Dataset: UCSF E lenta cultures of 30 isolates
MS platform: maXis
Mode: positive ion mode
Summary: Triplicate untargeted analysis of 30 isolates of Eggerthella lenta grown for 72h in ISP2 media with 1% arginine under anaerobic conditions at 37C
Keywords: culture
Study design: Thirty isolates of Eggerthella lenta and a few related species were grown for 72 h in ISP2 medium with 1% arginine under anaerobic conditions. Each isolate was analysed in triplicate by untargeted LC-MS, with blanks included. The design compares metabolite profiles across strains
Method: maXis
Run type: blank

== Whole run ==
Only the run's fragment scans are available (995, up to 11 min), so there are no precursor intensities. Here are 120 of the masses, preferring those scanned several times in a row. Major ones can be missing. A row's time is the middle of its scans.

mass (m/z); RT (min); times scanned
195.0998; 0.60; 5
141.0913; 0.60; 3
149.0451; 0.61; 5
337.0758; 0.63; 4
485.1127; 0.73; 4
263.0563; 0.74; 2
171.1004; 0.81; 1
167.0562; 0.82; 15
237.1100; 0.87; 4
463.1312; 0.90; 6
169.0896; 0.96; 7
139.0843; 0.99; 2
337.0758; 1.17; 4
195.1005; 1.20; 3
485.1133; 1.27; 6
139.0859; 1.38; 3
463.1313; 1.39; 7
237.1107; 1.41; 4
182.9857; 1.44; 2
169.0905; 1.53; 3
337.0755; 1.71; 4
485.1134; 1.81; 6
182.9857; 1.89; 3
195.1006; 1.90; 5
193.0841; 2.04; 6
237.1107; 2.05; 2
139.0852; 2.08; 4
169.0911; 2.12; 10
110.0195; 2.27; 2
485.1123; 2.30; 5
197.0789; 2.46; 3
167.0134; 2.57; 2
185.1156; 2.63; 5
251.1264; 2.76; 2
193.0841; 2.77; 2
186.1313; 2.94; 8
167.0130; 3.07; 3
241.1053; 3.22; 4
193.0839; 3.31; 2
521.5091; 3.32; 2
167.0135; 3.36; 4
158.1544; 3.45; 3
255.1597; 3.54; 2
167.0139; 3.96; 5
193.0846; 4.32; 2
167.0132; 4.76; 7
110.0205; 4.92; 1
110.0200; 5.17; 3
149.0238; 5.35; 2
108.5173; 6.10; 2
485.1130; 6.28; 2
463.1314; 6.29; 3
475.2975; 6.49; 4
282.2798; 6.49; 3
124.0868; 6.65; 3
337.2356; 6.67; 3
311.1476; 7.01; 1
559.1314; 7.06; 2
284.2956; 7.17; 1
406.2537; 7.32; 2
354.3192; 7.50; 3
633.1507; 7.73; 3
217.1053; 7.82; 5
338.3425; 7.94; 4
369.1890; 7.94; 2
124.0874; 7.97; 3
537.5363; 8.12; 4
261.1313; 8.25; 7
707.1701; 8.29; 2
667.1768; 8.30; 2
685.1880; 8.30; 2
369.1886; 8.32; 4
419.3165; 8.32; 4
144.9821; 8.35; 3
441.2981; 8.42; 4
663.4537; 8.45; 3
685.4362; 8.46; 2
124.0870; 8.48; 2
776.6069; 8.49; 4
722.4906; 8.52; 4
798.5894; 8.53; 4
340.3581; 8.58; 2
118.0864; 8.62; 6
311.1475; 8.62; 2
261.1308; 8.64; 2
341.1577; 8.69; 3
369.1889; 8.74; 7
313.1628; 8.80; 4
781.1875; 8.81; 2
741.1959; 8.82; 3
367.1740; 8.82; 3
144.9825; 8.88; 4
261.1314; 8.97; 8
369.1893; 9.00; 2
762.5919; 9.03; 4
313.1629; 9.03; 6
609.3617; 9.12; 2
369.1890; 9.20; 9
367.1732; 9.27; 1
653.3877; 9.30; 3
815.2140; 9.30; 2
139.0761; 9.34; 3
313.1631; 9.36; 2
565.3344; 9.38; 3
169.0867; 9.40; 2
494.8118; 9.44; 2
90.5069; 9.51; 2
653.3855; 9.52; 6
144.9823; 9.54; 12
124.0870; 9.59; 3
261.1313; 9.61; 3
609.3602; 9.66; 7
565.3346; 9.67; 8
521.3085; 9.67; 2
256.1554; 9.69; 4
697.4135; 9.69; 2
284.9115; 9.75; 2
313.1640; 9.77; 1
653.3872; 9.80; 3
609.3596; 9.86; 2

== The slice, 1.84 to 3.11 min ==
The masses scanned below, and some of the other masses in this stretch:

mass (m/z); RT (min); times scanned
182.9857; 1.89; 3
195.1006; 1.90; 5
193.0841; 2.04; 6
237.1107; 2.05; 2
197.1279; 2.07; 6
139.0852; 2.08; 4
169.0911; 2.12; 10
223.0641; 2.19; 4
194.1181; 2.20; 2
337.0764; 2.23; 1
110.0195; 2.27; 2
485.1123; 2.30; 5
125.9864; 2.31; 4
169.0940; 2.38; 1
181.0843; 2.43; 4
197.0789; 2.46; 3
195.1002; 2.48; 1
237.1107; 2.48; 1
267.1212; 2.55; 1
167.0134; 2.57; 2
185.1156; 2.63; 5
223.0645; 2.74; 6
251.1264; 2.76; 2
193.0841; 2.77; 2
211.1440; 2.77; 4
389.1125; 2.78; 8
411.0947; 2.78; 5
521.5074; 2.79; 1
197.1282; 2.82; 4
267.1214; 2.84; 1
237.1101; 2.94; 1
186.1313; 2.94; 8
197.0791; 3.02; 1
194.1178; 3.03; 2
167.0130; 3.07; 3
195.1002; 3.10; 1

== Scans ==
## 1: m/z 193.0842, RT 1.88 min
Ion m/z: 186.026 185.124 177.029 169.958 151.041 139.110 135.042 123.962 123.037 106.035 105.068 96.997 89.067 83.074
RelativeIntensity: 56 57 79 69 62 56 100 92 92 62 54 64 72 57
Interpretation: No confident match or formula.

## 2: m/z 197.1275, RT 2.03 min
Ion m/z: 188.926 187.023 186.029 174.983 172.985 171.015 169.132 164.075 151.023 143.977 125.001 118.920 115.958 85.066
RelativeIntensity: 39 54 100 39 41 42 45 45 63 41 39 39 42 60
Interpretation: Precursor loses CO to 169.132. Fragments with one fitting formula: 85.066 C5H9O+.

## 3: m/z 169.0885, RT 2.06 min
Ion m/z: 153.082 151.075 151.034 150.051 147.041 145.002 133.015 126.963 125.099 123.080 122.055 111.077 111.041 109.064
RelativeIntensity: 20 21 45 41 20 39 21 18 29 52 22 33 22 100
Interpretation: Precursor loses CO2 to 125.099.

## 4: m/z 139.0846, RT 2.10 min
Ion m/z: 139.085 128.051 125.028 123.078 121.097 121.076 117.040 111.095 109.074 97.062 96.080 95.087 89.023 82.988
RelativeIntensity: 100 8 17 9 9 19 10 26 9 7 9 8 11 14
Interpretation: Precursor loses CH2O to 109.074, HNCO to 96.080. Fragments with one fitting formula: 121.076 C7H9N2+.

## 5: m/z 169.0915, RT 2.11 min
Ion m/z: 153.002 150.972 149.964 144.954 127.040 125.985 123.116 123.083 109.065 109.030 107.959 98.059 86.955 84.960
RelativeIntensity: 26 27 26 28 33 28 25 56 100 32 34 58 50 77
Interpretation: Fragments with one fitting formula: 123.116 C9H15+.

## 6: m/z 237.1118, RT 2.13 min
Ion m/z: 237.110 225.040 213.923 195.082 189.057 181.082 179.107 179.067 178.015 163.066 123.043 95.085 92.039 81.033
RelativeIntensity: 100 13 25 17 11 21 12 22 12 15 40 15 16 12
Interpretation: Ion formula probably C11H18NaO4+. The call may need more than this one scan.

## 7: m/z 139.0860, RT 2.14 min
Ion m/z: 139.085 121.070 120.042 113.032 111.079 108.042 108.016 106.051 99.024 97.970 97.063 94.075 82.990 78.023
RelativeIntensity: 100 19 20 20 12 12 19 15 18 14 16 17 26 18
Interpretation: Ion formula probably C7H11N2O+. A better scan would help confirm this. Some main peaks are unassigned, so the spectrum may be mixed.

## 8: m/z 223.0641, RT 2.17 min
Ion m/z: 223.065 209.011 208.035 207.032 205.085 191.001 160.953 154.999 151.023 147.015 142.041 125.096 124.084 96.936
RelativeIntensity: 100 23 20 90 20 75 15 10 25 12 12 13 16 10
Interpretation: Unknown.

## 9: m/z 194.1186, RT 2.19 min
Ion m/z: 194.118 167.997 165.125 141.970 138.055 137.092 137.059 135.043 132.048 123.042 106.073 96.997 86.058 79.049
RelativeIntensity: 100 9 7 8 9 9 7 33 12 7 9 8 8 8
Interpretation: Ion formula probably C11H16NO2+.

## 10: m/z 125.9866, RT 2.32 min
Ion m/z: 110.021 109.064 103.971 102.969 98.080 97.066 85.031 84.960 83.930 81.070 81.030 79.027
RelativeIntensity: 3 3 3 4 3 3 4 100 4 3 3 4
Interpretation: Probably not a sample metabolite as such: calcium adduct ion, CaC3H4NO2+. (p = 0.65)

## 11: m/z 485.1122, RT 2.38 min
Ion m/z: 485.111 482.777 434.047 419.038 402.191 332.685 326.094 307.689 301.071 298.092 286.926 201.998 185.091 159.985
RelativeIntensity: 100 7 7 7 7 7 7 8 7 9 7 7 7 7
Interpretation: Ion formula probably C23H21F3N2NaO3S+. This ion alone may not settle the call. (p = 0.86).
Peak assignments: 485.111 C23H21F3N2NaO3S+ (precursor); 298.092 C14H17FNO3S+; 201.998 C7H5FNO3S+

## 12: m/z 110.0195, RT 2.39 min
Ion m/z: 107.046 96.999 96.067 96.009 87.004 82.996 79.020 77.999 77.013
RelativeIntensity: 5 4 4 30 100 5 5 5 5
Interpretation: Reads as inorganic or metal-containing ion. A better scan would help confirm this. (p = 0.80)

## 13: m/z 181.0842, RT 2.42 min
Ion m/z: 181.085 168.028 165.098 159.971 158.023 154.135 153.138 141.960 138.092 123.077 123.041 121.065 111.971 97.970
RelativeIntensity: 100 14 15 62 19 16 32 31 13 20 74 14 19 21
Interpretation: Unassigned.

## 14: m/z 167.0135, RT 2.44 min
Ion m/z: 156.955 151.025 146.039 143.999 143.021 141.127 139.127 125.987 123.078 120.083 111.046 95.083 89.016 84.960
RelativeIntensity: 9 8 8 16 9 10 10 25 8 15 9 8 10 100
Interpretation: Reads as inorganic or metal-containing ion. A better scan would help confirm this. (p = 0.76)

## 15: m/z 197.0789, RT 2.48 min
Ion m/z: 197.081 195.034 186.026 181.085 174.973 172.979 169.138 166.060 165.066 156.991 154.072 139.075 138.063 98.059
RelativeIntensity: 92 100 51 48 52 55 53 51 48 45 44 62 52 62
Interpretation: Ion formula probably C8H14NaO4+. The call may need more than this one scan.

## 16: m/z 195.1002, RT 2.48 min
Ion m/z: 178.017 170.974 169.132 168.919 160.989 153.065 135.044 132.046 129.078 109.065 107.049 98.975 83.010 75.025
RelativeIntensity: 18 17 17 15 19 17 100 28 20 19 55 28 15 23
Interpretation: Fragments with one fitting formula: 109.065 C7H9O+.

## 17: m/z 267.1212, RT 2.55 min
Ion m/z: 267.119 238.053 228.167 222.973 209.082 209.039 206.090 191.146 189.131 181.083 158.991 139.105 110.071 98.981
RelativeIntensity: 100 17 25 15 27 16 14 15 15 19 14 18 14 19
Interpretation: Not annotated.

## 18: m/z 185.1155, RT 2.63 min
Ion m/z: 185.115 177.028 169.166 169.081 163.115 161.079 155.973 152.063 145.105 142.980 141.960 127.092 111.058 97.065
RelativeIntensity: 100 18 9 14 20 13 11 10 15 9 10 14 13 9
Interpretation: No confident match or formula.

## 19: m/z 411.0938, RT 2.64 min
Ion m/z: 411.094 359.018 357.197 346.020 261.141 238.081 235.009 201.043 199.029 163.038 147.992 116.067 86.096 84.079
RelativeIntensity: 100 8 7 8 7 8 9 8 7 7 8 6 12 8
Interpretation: Ion formula probably C20H15F3N2NaO3+. This ion alone may not settle the call. (p = 0.85).
Peak assignments: 411.094 C20H15F3N2NaO3+ (precursor); 163.038 C9H7O3+

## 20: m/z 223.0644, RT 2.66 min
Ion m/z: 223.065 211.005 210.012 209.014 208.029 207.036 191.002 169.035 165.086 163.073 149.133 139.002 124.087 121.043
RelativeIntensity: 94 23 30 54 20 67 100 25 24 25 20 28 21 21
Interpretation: Fragments with one fitting formula: 124.087 C6H10N3+.

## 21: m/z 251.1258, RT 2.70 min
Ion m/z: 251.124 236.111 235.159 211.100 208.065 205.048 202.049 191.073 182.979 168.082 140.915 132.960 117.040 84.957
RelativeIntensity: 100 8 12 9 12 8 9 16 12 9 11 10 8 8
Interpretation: Ion formula probably C12H20NaO4+. This ion alone may not settle the call.

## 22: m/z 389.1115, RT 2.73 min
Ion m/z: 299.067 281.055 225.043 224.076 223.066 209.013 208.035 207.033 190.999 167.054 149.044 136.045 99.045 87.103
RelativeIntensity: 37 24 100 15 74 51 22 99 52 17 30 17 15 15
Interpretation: Fragments with one fitting formula: 99.045 C5H7O2+. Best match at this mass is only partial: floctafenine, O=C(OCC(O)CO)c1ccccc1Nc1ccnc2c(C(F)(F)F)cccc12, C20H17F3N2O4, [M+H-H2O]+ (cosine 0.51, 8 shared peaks).

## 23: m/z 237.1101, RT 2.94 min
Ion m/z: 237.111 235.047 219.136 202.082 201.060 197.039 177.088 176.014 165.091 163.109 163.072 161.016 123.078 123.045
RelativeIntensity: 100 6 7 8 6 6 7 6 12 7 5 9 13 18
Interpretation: Ion formula probably C11H18NaO4+.

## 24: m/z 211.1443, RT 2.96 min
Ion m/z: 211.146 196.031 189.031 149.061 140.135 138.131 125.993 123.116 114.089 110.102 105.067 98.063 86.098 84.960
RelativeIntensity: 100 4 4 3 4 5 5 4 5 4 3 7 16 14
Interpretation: Ion formula probably C11H19N2O2+.

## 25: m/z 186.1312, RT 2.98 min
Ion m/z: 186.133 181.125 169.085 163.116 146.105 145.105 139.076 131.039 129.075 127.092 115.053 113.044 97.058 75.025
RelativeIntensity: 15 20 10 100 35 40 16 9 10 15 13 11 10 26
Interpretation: No confident match or formula.

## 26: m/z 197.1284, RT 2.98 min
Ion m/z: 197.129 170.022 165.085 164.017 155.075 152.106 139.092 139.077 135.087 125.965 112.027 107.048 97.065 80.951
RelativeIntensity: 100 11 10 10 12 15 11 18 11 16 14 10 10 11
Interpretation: Ion formula probably C10H17N2O2+. A better scan would help confirm this.

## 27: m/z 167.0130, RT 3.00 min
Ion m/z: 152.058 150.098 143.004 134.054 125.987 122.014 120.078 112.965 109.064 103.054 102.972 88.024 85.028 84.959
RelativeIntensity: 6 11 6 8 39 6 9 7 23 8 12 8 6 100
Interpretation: Reads as inorganic or metal-containing ion. A better scan would help confirm this. (p = 0.77)

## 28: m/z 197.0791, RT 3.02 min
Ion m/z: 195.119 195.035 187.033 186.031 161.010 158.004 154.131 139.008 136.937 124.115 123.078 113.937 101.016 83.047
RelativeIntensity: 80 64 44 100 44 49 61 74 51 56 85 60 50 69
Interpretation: Precursor loses C2H2O3 to 123.078.

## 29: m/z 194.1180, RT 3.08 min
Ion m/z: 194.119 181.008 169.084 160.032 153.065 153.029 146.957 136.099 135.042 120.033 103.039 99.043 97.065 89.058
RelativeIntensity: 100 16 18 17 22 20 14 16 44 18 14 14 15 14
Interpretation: Ion formula probably C11H16NO2+.

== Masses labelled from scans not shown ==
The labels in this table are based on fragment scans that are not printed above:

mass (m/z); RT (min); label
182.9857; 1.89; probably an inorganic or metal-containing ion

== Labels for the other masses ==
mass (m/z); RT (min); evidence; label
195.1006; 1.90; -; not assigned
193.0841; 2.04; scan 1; not assigned
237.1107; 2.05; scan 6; tentatively C11H18NaO4+
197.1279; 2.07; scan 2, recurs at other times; not assigned (perhaps background, or a peak's tail)
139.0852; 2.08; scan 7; tentatively C7H11N2O+ (the spectrum may be mixed)
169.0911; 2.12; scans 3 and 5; not assigned
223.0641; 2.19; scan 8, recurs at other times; not assigned (perhaps background, or a peak's tail)
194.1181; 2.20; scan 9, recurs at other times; tentatively C11H16NO2+ (perhaps background, or a peak's tail)
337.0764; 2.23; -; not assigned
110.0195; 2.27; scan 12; probably an inorganic or metal-containing ion
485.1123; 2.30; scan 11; tentatively C23H21F3N2NaO3S+
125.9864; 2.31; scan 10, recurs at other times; probably a calcium adduct ion (perhaps background, or a peak's tail)
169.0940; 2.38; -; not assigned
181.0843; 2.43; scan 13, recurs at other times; not assigned (perhaps background, or a peak's tail)
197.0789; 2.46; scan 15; tentatively C8H14NaO4+
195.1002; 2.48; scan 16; not assigned
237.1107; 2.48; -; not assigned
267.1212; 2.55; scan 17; not assigned
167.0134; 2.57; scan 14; probably an inorganic or metal-containing ion
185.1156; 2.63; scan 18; not assigned
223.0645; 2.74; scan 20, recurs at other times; not assigned (perhaps background, or a peak's tail)
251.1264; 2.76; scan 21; tentatively C12H20NaO4+
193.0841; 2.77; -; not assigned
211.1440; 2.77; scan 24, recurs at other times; tentatively C11H19N2O2+ (perhaps background, or a peak's tail)
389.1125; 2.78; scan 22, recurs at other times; not assigned (perhaps background, or a peak's tail)
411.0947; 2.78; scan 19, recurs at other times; tentatively C20H15F3N2NaO3+ (perhaps background, or a peak's tail)
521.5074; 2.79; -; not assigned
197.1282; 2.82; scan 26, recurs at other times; tentatively C10H17N2O2+ (perhaps background, or a peak's tail)
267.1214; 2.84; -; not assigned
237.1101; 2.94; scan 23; tentatively C11H18NaO4+
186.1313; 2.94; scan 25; not assigned
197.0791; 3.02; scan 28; not assigned
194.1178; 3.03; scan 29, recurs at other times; tentatively C11H16NO2+ (perhaps background, or a peak's tail)
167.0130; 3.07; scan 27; probably an inorganic or metal-containing ion
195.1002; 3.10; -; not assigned